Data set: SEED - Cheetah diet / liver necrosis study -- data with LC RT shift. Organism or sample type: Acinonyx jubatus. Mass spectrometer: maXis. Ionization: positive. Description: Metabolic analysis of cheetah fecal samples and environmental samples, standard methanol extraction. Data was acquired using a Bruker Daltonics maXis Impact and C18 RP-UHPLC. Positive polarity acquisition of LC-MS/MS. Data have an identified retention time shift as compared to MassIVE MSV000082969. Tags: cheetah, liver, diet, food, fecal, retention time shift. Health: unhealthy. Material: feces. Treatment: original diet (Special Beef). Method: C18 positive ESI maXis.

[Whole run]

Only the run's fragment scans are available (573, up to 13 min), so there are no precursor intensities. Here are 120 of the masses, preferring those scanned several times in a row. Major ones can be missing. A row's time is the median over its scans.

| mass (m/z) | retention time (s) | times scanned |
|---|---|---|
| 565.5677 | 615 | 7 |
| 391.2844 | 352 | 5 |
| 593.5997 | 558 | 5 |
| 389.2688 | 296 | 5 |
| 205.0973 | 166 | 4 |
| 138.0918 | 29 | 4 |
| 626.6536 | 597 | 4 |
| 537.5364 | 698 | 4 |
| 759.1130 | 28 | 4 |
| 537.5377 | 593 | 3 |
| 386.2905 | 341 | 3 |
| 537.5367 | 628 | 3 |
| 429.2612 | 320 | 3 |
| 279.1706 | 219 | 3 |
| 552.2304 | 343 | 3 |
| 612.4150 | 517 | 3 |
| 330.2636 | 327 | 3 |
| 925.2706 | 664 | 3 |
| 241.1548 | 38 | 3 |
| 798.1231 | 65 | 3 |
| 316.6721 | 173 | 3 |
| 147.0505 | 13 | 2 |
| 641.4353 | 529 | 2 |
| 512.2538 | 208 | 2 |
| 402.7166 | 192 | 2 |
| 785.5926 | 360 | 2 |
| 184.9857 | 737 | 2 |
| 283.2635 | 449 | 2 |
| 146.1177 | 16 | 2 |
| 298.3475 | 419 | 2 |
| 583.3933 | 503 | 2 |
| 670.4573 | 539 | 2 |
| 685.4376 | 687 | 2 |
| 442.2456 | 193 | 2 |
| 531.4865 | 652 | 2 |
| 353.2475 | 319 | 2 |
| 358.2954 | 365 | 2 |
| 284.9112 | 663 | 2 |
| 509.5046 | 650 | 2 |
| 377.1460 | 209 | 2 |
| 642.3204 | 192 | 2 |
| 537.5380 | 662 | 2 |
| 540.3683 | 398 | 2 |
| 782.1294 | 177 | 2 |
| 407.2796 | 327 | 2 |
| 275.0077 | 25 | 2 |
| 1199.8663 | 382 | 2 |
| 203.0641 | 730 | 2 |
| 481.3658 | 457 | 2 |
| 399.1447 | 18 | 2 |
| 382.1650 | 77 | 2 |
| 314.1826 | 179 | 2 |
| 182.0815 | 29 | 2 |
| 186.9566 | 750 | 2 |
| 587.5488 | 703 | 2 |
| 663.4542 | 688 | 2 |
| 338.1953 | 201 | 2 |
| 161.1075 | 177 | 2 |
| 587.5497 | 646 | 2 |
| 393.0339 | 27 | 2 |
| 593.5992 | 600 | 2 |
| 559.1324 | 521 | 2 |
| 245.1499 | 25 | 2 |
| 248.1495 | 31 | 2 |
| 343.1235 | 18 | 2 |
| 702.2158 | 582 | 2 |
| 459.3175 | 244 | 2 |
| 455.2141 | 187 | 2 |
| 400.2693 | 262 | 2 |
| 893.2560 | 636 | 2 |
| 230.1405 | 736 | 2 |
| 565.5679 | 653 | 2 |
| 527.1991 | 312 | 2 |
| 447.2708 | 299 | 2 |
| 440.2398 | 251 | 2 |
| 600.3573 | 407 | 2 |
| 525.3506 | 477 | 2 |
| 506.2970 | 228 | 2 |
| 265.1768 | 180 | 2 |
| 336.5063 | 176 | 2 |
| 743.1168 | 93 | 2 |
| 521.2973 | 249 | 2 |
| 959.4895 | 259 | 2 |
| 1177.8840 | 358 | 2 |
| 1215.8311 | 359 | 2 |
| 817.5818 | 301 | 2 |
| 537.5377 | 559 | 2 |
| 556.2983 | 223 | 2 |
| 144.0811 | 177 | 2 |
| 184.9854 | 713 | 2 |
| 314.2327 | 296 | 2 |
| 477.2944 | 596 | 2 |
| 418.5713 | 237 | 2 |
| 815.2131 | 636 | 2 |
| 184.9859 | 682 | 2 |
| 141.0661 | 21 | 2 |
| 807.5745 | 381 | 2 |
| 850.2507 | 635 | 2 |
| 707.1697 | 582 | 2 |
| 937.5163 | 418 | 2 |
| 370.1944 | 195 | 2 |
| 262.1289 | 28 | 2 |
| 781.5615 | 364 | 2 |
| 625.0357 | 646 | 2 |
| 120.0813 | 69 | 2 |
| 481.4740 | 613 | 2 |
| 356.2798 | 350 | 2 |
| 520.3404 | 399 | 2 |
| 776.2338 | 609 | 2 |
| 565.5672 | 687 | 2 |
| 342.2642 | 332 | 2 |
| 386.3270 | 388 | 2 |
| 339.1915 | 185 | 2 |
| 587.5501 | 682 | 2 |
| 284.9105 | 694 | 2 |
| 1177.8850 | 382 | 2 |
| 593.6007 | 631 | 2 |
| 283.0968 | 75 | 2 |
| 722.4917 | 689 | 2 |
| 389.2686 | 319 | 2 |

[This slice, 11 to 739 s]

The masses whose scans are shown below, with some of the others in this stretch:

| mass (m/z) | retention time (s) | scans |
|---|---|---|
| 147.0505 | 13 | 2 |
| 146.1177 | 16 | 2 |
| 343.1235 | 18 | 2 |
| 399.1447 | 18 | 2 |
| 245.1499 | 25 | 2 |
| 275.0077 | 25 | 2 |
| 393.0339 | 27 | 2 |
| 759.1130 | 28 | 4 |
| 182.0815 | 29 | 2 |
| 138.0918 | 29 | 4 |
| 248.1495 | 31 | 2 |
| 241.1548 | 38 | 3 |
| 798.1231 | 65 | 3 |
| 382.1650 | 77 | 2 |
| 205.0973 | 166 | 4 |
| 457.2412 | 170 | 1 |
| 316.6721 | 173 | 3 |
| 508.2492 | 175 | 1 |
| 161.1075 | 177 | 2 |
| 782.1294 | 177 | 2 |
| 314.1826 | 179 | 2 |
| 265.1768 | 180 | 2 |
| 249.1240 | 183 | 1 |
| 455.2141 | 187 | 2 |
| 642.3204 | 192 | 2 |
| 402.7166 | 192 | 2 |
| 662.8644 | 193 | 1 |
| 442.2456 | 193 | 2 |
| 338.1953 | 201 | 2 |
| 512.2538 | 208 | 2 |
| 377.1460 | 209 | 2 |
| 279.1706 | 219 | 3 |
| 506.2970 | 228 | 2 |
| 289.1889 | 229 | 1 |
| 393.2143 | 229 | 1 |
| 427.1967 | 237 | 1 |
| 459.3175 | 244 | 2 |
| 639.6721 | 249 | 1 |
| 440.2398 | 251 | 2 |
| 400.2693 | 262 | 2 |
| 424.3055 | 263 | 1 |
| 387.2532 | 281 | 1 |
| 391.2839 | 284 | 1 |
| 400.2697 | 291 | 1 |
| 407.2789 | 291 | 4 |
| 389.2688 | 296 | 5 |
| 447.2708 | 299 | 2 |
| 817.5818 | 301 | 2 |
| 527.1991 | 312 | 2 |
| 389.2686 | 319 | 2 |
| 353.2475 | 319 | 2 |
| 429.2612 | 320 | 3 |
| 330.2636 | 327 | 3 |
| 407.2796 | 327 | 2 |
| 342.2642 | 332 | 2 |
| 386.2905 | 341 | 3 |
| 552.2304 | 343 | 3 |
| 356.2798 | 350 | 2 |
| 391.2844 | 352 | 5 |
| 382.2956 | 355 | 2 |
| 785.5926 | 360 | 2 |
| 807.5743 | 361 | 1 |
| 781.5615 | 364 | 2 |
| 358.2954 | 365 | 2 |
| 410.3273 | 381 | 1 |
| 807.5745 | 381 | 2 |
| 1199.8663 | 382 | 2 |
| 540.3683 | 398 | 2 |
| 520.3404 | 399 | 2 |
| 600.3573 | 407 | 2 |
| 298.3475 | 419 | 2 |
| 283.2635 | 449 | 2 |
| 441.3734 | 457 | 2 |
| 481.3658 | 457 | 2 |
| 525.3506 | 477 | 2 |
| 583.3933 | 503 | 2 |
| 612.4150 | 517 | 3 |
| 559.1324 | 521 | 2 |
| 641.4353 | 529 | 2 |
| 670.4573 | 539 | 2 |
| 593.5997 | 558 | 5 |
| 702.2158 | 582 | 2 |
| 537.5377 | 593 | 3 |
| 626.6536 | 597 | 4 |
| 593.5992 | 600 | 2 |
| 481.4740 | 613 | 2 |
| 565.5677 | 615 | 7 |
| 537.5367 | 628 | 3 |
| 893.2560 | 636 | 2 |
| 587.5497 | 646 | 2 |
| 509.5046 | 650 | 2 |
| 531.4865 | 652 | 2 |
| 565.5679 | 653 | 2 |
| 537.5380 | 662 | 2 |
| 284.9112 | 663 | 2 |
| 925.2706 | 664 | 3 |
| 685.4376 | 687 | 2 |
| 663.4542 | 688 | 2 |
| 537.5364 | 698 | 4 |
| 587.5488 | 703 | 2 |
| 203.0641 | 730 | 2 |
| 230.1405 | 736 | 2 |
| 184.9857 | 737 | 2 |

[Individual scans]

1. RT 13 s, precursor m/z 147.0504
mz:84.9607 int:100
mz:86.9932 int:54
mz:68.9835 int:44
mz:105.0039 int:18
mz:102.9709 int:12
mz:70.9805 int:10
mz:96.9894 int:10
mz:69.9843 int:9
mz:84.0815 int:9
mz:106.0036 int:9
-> Losses from the precursor: C3H6 to 105.0039. No confident formula. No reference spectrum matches.

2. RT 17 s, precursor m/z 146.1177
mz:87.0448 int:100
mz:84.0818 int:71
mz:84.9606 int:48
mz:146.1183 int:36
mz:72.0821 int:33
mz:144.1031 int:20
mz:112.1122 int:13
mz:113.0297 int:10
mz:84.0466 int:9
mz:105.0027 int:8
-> Ion formula C7H16NO2+; adduct and structure open. A better scan would help confirm this.
Peaks: 84.0818: C5H10N+ (loss of C2H6O2); 87.0448: C4H7O2+ (loss of C3H9N); 146.1183: precursor

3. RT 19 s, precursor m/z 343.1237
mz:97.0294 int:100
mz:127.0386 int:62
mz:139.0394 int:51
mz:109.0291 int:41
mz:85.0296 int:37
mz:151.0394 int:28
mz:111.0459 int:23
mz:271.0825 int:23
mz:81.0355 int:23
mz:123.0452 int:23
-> Ion C12H23O11+, likely [M+H]+ of C12H22O11; structure open. A better scan would help confirm this.
Peaks: 97.0294: C5H5O2+; 109.0291: C6H5O2+; 123.0452: C7H7O2+; 127.0386: C6H7O3+; 139.0394: C7H7O3+; 151.0394: C8H7O3+; 271.0825: C12H15O7+
Ranked candidates for C12H22O11 [M+H]+: O=C(C(O)C(O)C(O)C(O)CO)C1OC(CO)C(O)C(O)C1O (9%); O=CC(OC(C=O)C(O)C(O)C(O)CO)C(O)C(O)C(O)CO (5%); OCC1OC(C2(O)OC(CO)C(O)C(O)C2O)C(O)C(O)C1O (3%); other (83%)

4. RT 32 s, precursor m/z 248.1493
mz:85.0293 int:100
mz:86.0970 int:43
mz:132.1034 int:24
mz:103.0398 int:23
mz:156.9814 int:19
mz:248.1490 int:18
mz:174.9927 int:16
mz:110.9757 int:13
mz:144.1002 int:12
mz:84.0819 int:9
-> Tentatively the lipid CAR 4:0;O (C11H21NO5, [M+H]+). A better scan would help confirm this.
Peaks: 84.0819: C5H10N+; 85.0293: C4H5O2+; 86.0970: C5H12N+; 103.0398: C4H7O3+; 248.1490: precursor

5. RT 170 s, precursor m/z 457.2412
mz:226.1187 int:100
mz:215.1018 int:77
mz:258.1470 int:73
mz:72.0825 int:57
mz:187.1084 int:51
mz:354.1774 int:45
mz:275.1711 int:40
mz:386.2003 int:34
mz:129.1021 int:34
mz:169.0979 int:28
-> Best ion formula, uncertain: C19H33N6O7+. This spectrum alone may not be enough to confirm it.
Peaks: 129.1021: C6H13N2O+; 169.0979: C8H13N2O2+; 187.1084: C8H15N2O3+; 215.1018: C7H13N5O3+•; 226.1187: C10H16N3O3+; 275.1711: C11H23N4O4+; 354.1774: C15H24N5O5+

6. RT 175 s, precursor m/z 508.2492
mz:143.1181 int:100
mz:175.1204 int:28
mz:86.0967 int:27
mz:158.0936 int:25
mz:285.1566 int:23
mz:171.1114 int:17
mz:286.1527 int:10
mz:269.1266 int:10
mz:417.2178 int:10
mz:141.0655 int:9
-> Small ions: 143.1181 C7H15N2O+, 141.0655 C6H9N2O2+, 86.0967 C5H12N+. No confident formula. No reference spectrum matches.

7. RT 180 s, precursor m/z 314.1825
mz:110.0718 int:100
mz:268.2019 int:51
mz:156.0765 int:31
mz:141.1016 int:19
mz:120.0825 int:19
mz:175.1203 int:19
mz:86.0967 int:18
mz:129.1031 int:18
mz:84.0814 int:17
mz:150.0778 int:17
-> Best ion formula, uncertain: C12H28NO8+. This spectrum alone may not be enough to confirm it.

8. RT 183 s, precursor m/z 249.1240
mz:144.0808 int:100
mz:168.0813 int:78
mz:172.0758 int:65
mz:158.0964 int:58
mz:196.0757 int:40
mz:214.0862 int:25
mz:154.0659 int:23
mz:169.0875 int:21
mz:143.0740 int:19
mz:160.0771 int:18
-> Best ion formula, uncertain: C13H17N2O3+. May be an in-source fragment.
Peaks: 143.0740: C10H9N+•; 144.0808: C10H10N+; 154.0659: C11H8N+; 158.0964: C11H12N+ (loss of C2H5NO3); 168.0813: C12H10N+; 172.0758: C11H10NO+ (loss of C2H7NO2); 196.0757: C13H10NO+ (loss of 2 H2O + NH3); 214.0862: C13H12NO2+ (loss of H2O + NH3)

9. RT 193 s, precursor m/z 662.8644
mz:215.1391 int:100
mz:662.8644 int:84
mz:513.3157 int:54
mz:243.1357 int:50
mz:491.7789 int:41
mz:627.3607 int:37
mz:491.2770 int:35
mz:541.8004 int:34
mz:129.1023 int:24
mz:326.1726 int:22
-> No confident formula. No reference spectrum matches.

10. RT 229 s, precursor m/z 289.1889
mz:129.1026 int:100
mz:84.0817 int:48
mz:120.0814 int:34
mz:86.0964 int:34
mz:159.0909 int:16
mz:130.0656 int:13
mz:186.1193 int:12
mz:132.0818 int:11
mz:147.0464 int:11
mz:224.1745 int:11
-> Small ions: 129.1026 C6H13N2O+, 120.0814 C8H10N+, 86.0964 C5H12N+, 84.0817 C5H10N+. No confident formula. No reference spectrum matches.

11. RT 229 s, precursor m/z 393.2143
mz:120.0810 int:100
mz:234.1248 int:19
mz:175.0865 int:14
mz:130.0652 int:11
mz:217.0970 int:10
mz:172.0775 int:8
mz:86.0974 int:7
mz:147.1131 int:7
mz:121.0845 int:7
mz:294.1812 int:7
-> Tentatively Asn-Phe-Leu, CC(C)CC(NC(=O)C(Cc1ccccc1)NC(=O)C(N)CC(N)=O)C(=O)O or a related isomer (C19H28N4O5, [M+H]+).
Peaks: 86.0974: C5H12N+; 120.0810: C8H10N+; 130.0652: C9H8N+; 147.1131: C6H15N2O2+; 175.0865: C10H11N2O+; 217.0970: C12H13N2O2+; 234.1248: C12H16N3O2+; 294.1812: C15H24N3O3+ (loss of C4H5NO2)
Ranked candidates for C19H28N4O5 [M+H]+: Asn-Phe-Leu, CC(C)CC(NC(=O)C(Cc1ccccc1)NC(=O)C(N)CC(N)=O)C(=O)O (32%); Asn-Phe-Ile, CCC(C)C(NC(=O)C(Cc1ccccc1)NC(=O)C(N)CC(N)=O)C(=O)O (9%); other (59%)

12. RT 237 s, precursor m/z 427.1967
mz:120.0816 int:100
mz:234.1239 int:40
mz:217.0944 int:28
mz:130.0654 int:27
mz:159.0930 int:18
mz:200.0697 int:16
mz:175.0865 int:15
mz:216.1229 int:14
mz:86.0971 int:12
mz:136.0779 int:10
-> Best ion formula, uncertain: C22H27N4O5+.
Peaks: 86.0971: C5H12N+; 120.0816: C8H10N+; 130.0654: C9H8N+; 159.0930: C10H11N2+; 175.0865: C10H11N2O+; 200.0697: C10H8N4O+•; 216.1229: C10H18NO4+; 217.0944: C7H13N4O4+; 234.1239: C12H16N3O2+
Ranked candidates for C22H26N4O5 [M+H]+: Asn-Phe-Phe, NC(=O)CC(N)C(=O)NC(Cc1ccccc1)C(=O)NC(Cc1ccccc1)C(=O)O (40%); Phe-Asn-Phe, NC(=O)CC(NC(=O)C(N)Cc1ccccc1)C(=O)NC(Cc1ccccc1)C(=O)O (5%); other (55%)

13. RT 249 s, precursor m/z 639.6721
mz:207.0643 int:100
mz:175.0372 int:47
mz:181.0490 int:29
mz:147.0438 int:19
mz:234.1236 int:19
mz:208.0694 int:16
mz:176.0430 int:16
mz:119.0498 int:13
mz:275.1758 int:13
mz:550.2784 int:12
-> No confident formula. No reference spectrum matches.

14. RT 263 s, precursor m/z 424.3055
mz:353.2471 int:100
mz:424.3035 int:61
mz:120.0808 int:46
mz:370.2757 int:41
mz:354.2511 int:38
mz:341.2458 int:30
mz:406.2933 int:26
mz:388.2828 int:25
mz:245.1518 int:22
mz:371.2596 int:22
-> Losses from the precursor: 3 H2O to 370.2757. Candidate ion formulas, none certain: C24H42NO5+ 0.85. The first would be C24H41NO5 as [M+H]+. Under C24H42NO5+: assigned product ions: 371.2596 C24H35O3+, 370.2757 C24H36NO2+, 353.2471 C24H33O2+, 120.0808 C8H10N+. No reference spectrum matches.

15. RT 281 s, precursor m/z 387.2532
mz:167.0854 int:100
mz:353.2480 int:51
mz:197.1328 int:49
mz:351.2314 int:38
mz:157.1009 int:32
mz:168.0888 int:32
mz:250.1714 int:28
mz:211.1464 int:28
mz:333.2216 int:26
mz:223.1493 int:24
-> Ion formula C24H35O4+; adduct and structure open.
Peaks: 157.1009: C12H13+; 167.0854: C13H11+; 197.1328: C15H17+; 223.1493: C17H19+; 250.1714: C19H22+•; 333.2216: C24H29O+ (loss of 3 H2O); 351.2314: C24H31O2+ (loss of 2 H2O)

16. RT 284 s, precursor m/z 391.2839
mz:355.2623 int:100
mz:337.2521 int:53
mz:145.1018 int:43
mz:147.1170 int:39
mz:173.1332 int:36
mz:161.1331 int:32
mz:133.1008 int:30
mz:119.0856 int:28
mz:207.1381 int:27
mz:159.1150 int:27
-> Neutral formula C24H40O5 ([M+H-H2O]+); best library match cholic acid, SMILES CC(CCC(=O)O)C1CCC2C3C(O)CC4CC(O)CCC4(C)C3CC(O)C12C. The spectrum does not separate it from Muricholic acid (CC(CCC(=O)O)C1CCC2C3C(O)C(O)C4CC(O)CCC4(C)C3CCC12C).
Peaks: 119.0856: C9H11+; 133.1008: C10H13+; 145.1018: C11H13+; 147.1170: C11H15+; 161.1331: C12H17+; 173.1332: C13H17+; 207.1381: C13H19O2+; 337.2521: C24H33O+ (loss of 3 H2O); 355.2623: C24H35O2+ (loss of 2 H2O)

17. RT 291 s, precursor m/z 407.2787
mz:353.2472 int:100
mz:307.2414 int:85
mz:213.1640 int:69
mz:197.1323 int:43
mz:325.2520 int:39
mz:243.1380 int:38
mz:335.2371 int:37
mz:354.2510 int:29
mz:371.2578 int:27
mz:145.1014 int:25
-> [M+H]+, C24H38O5, OC1CCC2(C)C(C1)CC(O)C1C2CC(=O)C2(C)C(C(C)CCC(=O)O)CCC12, 3-alpha-7-beta-12-keto [level 2].
Peaks: 145.1014: C11H13+; 197.1323: C15H17+; 213.1640: C16H21+; 307.2414: C23H31+; 325.2520: C23H33O+; 335.2371: C24H31O+; 353.2472: C24H33O2+ (loss of 3 H2O); 371.2578: C24H35O3+ (loss of 2 H2O)

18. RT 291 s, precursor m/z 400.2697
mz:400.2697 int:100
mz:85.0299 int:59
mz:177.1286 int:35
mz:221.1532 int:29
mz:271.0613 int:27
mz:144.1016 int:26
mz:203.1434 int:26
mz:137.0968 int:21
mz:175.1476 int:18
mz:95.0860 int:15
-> CAR 14:2;O2, C21H37NO6, [M+H]+; acylcarnitine by its class-specific fragments.
Peaks: 95.0860: C7H11+; 137.0968: C9H13O+; 144.1016: C7H14NO2+; 175.1476: C13H19+; 177.1286: C12H17O+; 203.1434: C14H19O+; 221.1532: C14H21O2+; 400.2697: precursor

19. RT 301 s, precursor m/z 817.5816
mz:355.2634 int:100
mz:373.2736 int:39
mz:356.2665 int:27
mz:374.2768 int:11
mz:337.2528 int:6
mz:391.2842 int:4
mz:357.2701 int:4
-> Ion formula C48H81O10+; adduct and structure open.
Peaks: 337.2528: C24H33O+; 355.2634: C24H35O2+; 373.2736: C24H37O3+

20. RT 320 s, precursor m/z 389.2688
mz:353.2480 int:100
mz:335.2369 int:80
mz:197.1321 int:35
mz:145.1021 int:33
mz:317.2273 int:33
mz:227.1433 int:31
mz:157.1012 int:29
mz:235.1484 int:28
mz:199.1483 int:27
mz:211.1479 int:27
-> Ion formula C24H37O4+; adduct and structure open.
Peaks: 145.1021: C11H13+; 157.1012: C12H13+; 197.1321: C15H17+; 199.1483: C15H19+; 211.1479: C16H19+; 227.1433: C16H19O+; 317.2273: C24H29+; 335.2369: C24H31O+ (loss of 3 H2O); 353.2480: C24H33O2+ (loss of 2 H2O)

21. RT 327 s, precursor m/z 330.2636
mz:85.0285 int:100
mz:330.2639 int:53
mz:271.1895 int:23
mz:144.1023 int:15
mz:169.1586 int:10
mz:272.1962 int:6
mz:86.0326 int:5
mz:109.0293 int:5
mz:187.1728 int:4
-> CAR 11:0, C18H35NO4, [M+H]+; acylcarnitine by its class-specific fragments. The spectrum gives chain length, not branching or attachment site.
Peaks: 85.0285: C4H5O2+; 109.0293: C6H5O2+; 144.1023: C7H14NO2+; 169.1586: C11H21O+; 330.2639: precursor

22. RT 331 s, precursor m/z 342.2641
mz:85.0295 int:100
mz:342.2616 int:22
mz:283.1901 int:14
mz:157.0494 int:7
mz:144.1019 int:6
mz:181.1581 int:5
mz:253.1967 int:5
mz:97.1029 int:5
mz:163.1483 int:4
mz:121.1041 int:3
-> [M+H]+ of CAR 12:1, C19H35NO4 (rule-based lipid annotation). The chain is known only by its carbons and double bonds.
Peaks: 85.0295: C4H5O2+; 144.1019: C7H14NO2+; 157.0494: C7H9O4+; 163.1483: C12H19+; 253.1967: C19H25+; 283.1901: C16H27O4+ (loss of C3H9N); 342.2616: precursor

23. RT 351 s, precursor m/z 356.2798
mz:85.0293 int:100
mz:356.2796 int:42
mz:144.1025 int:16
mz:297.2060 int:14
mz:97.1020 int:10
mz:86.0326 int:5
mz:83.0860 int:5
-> [M+H]+ of CAR 13:1, C20H37NO4 (rule-based lipid annotation). The chain is known only by its carbons and double bonds.
Peaks: 83.0860: C6H11+; 85.0293: C4H5O2+; 97.1020: C7H13+; 144.1025: C7H14NO2+; 297.2060: C17H29O4+ (loss of C3H9N); 356.2796: precursor

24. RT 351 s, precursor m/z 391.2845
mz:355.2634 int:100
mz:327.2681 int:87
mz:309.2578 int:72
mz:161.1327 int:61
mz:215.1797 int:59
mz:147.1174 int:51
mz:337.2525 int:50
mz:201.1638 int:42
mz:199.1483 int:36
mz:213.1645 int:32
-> [M+H]+ of 12-Ketolithocholic acid (C24H38O4); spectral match. CC(CCC(=O)O)C1CCC2C3CCC4CC(O)CCC4(C)C3CC(=O)C12C.
Peaks: 147.1174: C11H15+; 161.1327: C12H17+; 199.1483: C15H19+; 201.1638: C15H21+; 213.1645: C16H21+; 215.1797: C16H23+; 309.2578: C23H33+; 327.2681: C23H35O+ (loss of CH2O2 + H2O); 337.2525: C24H33O+ (loss of 3 H2O); 355.2634: C24H35O2+ (loss of 2 H2O)

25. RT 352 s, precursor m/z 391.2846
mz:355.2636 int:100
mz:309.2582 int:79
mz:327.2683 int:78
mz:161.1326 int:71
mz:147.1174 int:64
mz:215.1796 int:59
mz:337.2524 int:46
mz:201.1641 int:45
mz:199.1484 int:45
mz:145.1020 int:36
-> C24H38O4, seen as [M+H]+. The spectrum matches 12-Ketolithocholic acid, CC(CCC(=O)O)C1CCC2C3CCC4CC(O)CCC4(C)C3CC(=O)C12C (MSI level 2).
Peaks: 145.1020: C11H13+; 147.1174: C11H15+; 161.1326: C12H17+; 199.1484: C15H19+; 201.1641: C15H21+; 215.1796: C16H23+; 309.2582: C23H33+; 327.2683: C23H35O+ (loss of CH2O2 + H2O); 337.2524: C24H33O+ (loss of 3 H2O); 355.2636: C24H35O2+ (loss of 2 H2O)

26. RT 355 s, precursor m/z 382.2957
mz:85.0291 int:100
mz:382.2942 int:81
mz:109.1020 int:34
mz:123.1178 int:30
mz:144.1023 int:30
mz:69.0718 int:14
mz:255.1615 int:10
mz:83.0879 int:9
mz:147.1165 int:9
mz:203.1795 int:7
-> Ion formula C22H40NO4+; adduct and structure open.
Peaks: 85.0291: C4H5O2+; 109.1020: C8H13+; 123.1178: C9H15+; 144.1023: C7H14NO2+; 147.1165: C11H15+; 203.1795: C15H23+; 382.2942: precursor

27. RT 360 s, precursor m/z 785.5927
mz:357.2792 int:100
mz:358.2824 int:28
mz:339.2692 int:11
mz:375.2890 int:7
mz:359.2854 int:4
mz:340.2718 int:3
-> Ion formula C48H81O8+; adduct and structure open. Likely class: Steroids and steroid derivatives.
Peaks: 339.2692: C24H35O+; 357.2792: C24H37O2+; 375.2890: C24H39O3+

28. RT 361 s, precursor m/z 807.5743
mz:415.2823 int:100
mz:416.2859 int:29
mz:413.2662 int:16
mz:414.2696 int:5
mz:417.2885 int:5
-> Ion formula C48H80NaO8+; adduct and structure open.
Peaks: 413.2662: C24H38NaO4+; 415.2823: C24H40NaO4+

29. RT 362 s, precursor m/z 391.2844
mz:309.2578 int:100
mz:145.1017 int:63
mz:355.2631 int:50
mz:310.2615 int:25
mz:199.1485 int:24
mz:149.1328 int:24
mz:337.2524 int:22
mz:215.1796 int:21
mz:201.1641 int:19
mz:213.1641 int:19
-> Putatively 12-Ketolithocholic acid (C24H38O4, [M+H]+): CC(CCC(=O)O)C1CCC2C3CCC4CC(O)CCC4(C)C3CC(=O)C12C.
Peaks: 145.1017: C11H13+; 149.1328: C11H17+; 199.1485: C15H19+; 201.1641: C15H21+; 213.1641: C16H21+; 215.1796: C16H23+; 309.2578: C23H33+; 337.2524: C24H33O+ (loss of 3 H2O); 355.2631: C24H35O2+ (loss of 2 H2O)

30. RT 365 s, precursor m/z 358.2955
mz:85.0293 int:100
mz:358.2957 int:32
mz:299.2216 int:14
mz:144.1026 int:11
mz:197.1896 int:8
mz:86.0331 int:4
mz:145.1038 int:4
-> Fragments are those of a acylcarnitine. Mass fits CAR 13:0, C20H39NO4, as [M+H]+.
Peaks: 85.0293: C4H5O2+; 144.1026: C7H14NO2+; 197.1896: C13H25O+; 299.2216: C17H31O4+ (loss of C3H9N); 358.2957: precursor

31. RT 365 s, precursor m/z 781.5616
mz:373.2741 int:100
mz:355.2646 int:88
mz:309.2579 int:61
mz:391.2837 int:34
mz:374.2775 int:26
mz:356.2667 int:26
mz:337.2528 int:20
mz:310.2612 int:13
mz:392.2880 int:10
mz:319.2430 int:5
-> Ion formula C48H77O8+; adduct and structure open.
Peaks: 309.2579: C23H33+; 319.2430: C24H31+; 337.2528: C24H33O+; 355.2646: C24H35O2+; 373.2741: C24H37O3+; 391.2837: C24H39O4+

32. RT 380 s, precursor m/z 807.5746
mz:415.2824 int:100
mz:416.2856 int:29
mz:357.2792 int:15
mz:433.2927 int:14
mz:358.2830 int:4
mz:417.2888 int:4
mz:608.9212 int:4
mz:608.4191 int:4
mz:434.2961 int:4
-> Ion formula C48H80NaO8+; adduct and structure open.
Peaks: 357.2792: C24H37O2+; 415.2824: C24H40NaO4+; 433.2927: C24H42NaO5+

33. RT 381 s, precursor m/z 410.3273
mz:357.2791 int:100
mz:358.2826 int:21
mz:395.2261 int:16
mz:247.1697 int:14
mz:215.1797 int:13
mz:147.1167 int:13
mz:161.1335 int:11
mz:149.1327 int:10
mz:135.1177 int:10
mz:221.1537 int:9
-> Formula C24H40O4, ion [M+NH4]+. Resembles Deoxycholic acid (CC(CCC(=O)O)C1CCC2C3CCC4CC(O)CCC4(C)C3CC(O)C12C) but not peak for peak; possibly an isomer. The isomer ChenoDeoxyCholic acid (CC(CCC(=O)O)C1CCC2C3C(O)CC4CC(O)CCC4(C)C3CCC12C) fits about as well.
Peaks: 135.1177: C10H15+; 147.1167: C11H15+; 149.1327: C11H17+; 161.1335: C12H17+; 215.1797: C16H23+; 221.1537: C14H21O2+; 357.2791: C24H37O2+ (loss of 2 H2O + NH3)

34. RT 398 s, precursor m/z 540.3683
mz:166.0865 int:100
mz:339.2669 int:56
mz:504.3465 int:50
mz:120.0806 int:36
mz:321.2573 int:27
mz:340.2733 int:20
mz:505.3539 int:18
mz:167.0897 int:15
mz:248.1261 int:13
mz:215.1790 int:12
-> [M+H]+ of Phe-DCA (C33H49NO5); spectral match. C12(C)CCC(O)CC1CCC1C2CC(O)C2(C)C(C(C)CCC(=O)NC(Cc3ccccc3)C(=O)O)CCC12 The spectrum does not separate it from Phenylalanine conjugated chenodeoxycholic acid (CC(CCC(=O)NC(Cc1ccccc1)C(=O)O)C1CCC2C3C(O)CC4CC(O)CCC4(C)C3CCC12C).
Peaks: 120.0806: C8H10N+; 166.0865: C9H12NO2+; 215.1790: C16H23+; 321.2573: C24H33+; 504.3465: C33H46NO3+ (loss of 2 H2O); 505.3539: C33H47NO3+•

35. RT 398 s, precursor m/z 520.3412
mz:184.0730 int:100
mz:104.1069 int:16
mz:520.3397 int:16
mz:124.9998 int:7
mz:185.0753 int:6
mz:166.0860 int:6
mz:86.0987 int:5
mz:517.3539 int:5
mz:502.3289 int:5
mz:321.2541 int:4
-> [M+H]+ of LPC 18:2, C26H50NO7P (rule-based lipid annotation). The chain is known only by its carbons and double bonds.
Peaks: 104.1069: C5H14NO+; 124.9998: C2H6O4P+; 166.0860: C9H12NO2+; 184.0730: C5H15NO4P+; 502.3289: C26H49NO6P+ (loss of H2O); 520.3397: precursor

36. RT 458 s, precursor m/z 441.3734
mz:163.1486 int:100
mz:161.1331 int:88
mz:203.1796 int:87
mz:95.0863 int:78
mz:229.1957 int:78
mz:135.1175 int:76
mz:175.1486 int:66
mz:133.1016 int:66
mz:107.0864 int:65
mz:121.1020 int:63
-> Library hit: Soyaspongenol C; C30H48O2; [M+H]+; CC1(C)C=CC2(C)CCC3(C)C(=CCC4C5(C)CCC(O)C(C)(CO)C5CCC43C)C2C1.
Peaks: 95.0863: C7H11+; 107.0864: C8H11+; 121.1020: C9H13+; 133.1016: C10H13+; 135.1175: C10H15+; 161.1331: C12H17+; 163.1486: C12H19+; 175.1486: C13H19+; 203.1796: C15H23+; 229.1957: C17H25+

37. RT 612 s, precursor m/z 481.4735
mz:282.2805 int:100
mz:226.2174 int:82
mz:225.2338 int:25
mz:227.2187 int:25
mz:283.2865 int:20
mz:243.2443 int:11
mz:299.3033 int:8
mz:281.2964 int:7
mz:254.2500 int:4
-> Ion C30H61N2O2+, likely [M+H]+ of C30H60N2O2; structure open.
Peaks: 225.2338: C14H29N2+; 226.2174: C14H28NO+; 243.2443: C14H31N2O+; 281.2964: C18H37N2+; 282.2805: C18H36NO+
Ranked candidates for C30H60N2O2 [M+H]+: CCCCCCCCCCCCCCCC(=O)NCCNC(=O)CCCCCCCCCCC (in silico) (18%); other (82%)

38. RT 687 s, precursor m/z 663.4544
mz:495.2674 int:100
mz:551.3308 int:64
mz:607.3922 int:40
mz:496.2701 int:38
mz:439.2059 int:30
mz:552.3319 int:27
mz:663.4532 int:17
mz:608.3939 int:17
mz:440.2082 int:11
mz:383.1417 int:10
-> Level 2: Tris(2,4-di-tert-butylphenyl)phosphate | C42H63O4P | [M+H]+ | CC(C)(C)c1ccc(OP(=O)(Oc2ccc(C(C)(C)C)cc2C(C)(C)C)Oc2ccc(C(C)(C)C)cc2C(C)(C)C)c(C(C)(C)C)c1.
Peaks: 383.1417: C22H24O4P+; 439.2059: C26H32O4P+; 495.2674: C30H40O4P+; 551.3308: C34H48O4P+; 607.3922: C38H56O4P+ (loss of C4H8); 663.4532: precursor

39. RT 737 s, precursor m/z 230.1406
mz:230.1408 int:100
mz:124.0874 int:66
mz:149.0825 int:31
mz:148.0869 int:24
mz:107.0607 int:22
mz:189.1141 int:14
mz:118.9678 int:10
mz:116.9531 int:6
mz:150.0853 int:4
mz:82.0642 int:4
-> Ion formula C12H16N5+; adduct and structure open.
Peaks: 107.0607: C6H7N2+; 124.0874: C6H10N3+; 148.0869: C8H10N3+ (loss of C4H6N2); 149.0825: C7H9N4+ (loss of C5H7N); 189.1141: C10H13N4+ (loss of C2H3N); 230.1408: precursor

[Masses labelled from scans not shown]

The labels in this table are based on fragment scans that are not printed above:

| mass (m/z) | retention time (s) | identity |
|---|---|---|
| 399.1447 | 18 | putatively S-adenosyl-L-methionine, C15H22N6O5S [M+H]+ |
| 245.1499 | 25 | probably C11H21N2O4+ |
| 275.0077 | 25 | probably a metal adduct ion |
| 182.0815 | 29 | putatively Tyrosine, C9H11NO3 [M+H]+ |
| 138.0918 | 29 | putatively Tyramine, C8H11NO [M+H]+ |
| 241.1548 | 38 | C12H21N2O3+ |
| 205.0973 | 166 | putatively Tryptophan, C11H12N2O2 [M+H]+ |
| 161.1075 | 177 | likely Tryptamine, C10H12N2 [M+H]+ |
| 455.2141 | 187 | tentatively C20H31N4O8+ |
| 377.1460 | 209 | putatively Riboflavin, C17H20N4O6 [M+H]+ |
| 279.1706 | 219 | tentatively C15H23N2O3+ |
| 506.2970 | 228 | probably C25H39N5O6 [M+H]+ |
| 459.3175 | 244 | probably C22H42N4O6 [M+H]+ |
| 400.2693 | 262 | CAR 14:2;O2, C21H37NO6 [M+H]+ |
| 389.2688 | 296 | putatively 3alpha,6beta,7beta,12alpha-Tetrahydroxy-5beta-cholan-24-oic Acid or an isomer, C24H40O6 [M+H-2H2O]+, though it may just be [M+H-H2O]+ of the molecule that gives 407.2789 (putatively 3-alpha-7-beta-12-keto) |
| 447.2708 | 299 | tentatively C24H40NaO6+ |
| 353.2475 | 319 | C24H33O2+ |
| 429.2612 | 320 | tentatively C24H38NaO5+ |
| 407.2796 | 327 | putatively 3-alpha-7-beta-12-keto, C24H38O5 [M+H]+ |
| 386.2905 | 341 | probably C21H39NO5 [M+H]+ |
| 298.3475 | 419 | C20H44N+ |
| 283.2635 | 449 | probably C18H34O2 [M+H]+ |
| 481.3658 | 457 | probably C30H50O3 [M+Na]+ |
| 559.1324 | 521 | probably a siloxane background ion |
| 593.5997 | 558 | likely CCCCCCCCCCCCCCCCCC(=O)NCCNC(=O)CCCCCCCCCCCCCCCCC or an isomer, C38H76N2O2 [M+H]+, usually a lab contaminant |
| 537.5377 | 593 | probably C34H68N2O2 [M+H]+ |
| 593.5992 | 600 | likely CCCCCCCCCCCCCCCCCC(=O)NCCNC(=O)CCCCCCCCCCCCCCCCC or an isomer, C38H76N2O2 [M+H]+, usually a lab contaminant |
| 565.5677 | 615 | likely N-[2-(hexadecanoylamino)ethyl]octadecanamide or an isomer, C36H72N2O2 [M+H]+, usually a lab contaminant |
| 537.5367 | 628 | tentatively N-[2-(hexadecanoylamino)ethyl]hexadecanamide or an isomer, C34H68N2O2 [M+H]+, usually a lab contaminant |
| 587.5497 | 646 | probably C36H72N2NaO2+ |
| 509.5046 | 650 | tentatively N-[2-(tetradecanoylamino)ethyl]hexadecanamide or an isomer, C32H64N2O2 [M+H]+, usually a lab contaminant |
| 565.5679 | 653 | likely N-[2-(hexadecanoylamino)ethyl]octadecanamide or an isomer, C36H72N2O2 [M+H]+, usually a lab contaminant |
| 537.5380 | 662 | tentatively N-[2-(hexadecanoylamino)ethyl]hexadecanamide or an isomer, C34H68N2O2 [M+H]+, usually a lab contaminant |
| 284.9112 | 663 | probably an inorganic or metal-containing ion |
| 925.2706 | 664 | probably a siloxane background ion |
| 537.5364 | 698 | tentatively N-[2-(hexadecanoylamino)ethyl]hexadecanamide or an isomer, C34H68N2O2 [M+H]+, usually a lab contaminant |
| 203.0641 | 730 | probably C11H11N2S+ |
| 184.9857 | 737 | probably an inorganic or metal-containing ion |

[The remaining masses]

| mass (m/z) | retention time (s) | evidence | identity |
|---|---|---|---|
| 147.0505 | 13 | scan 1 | not assigned |
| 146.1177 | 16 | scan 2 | probably C7H16NO2+ |
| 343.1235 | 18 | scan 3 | probably C12H22O11 [M+H]+ |
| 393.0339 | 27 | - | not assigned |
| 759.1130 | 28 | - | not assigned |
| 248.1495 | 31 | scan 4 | tentatively CAR 4:0;O, C11H21NO5 [M+H]+ |
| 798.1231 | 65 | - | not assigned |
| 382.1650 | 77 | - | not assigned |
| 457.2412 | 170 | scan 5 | tentatively C19H33N6O7+ |
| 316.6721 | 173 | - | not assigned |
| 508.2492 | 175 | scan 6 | not assigned |
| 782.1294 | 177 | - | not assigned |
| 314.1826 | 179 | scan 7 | tentatively C12H28NO8+ |
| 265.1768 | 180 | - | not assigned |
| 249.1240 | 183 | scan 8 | tentatively C13H17N2O3+ |
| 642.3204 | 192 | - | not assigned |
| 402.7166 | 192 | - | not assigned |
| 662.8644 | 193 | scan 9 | not assigned |
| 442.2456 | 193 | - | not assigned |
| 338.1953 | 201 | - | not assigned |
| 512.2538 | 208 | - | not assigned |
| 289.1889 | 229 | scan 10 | not assigned |
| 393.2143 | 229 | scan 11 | tentatively Asn-Phe-Leu or an isomer, C19H28N4O5 [M+H]+ |
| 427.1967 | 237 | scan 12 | tentatively C22H27N4O5+ |
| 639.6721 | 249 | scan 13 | not assigned |
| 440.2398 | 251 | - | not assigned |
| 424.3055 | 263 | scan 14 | not assigned |
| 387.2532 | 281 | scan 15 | C24H35O4+ |
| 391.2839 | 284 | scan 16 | putatively cholic acid or an isomer, C24H40O5 [M+H-H2O]+ |
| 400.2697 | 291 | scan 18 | CAR 14:2;O2, C21H37NO6 [M+H]+ |
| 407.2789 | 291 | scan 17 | putatively 3-alpha-7-beta-12-keto, C24H38O5 [M+H]+ |
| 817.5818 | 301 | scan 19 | C48H81O10+ |
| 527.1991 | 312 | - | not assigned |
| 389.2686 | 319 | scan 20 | C24H37O4+ |
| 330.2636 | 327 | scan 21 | CAR 11:0, C18H35NO4 [M+H]+ |
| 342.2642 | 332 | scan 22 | CAR 12:1, C19H35NO4 [M+H]+ |
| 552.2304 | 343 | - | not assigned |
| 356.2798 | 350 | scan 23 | CAR 13:1, C20H37NO4 [M+H]+ |
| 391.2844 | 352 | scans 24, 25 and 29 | putatively 12-Ketolithocholic acid, C24H38O4 [M+H]+ |
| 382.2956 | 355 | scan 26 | C22H40NO4+ |
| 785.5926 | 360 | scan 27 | C48H81O8+ |
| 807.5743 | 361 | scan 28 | C48H80NaO8+ |
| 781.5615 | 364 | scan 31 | C48H77O8+ |
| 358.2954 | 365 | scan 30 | CAR 13:0, C20H39NO4 [M+H]+ |
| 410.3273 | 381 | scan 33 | tentatively Deoxycholic acid or an isomer, C24H40O4 [M+NH4]+ |
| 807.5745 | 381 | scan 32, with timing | probably [2M+Na]+ of the molecule that gives 410.3273 (tentatively Deoxycholic acid or an isomer) |
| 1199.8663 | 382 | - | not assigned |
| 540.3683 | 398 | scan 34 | putatively Phe-DCA or an isomer, C33H49NO5 [M+H]+ |
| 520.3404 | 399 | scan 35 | LPC 18:2, C26H50NO7P [M+H]+ |
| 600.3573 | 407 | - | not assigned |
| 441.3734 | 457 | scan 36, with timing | putatively Soyaspongenol C, C30H48O2 [M+H]+, though it may just be [M+H-H2O]+ of the molecule that gives 481.3658 (C30H50O3) |
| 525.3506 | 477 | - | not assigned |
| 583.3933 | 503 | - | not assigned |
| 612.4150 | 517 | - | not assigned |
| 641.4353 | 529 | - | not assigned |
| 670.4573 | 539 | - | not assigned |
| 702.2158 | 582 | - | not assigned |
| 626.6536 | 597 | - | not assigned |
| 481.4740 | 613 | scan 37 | probably C30H60N2O2 [M+H]+ |
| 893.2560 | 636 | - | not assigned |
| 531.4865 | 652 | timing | probably [M+Na]+ of the molecule that gives 509.5046 (C32H64N2O2), usually a lab contaminant |
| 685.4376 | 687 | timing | probably [M+Na]+ of the molecule that gives 663.4542 (putatively Tris(2,4-di-tert-butylphenyl)phosphate), usually a lab contaminant |
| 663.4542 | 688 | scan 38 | putatively Tris(2,4-di-tert-butylphenyl)phosphate, C42H63O4P [M+H]+, usually a lab contaminant |
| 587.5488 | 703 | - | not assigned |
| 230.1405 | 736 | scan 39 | C12H16N5+ |

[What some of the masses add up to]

- At 381 s, 2 masses probably come from one molecule, tentatively Deoxycholic acid or an isomer (C24H40O4): 410.3273 [M+NH4]+ and 807.5745 [2M+Na]+.
- At 650 s, 2 masses probably come from one molecule, tentatively N-[2-(tetradecanoylamino)ethyl]hexadecanamide or an isomer (C32H64N2O2), usually a lab contaminant: 509.5046 [M+H]+ and 531.4865 [M+Na]+.
- At 688 s, 2 masses probably come from one molecule, putatively Tris(2,4-di-tert-butylphenyl)phosphate (C42H63O4P), usually a lab contaminant: 663.4542 [M+H]+ and 685.4376 [M+Na]+.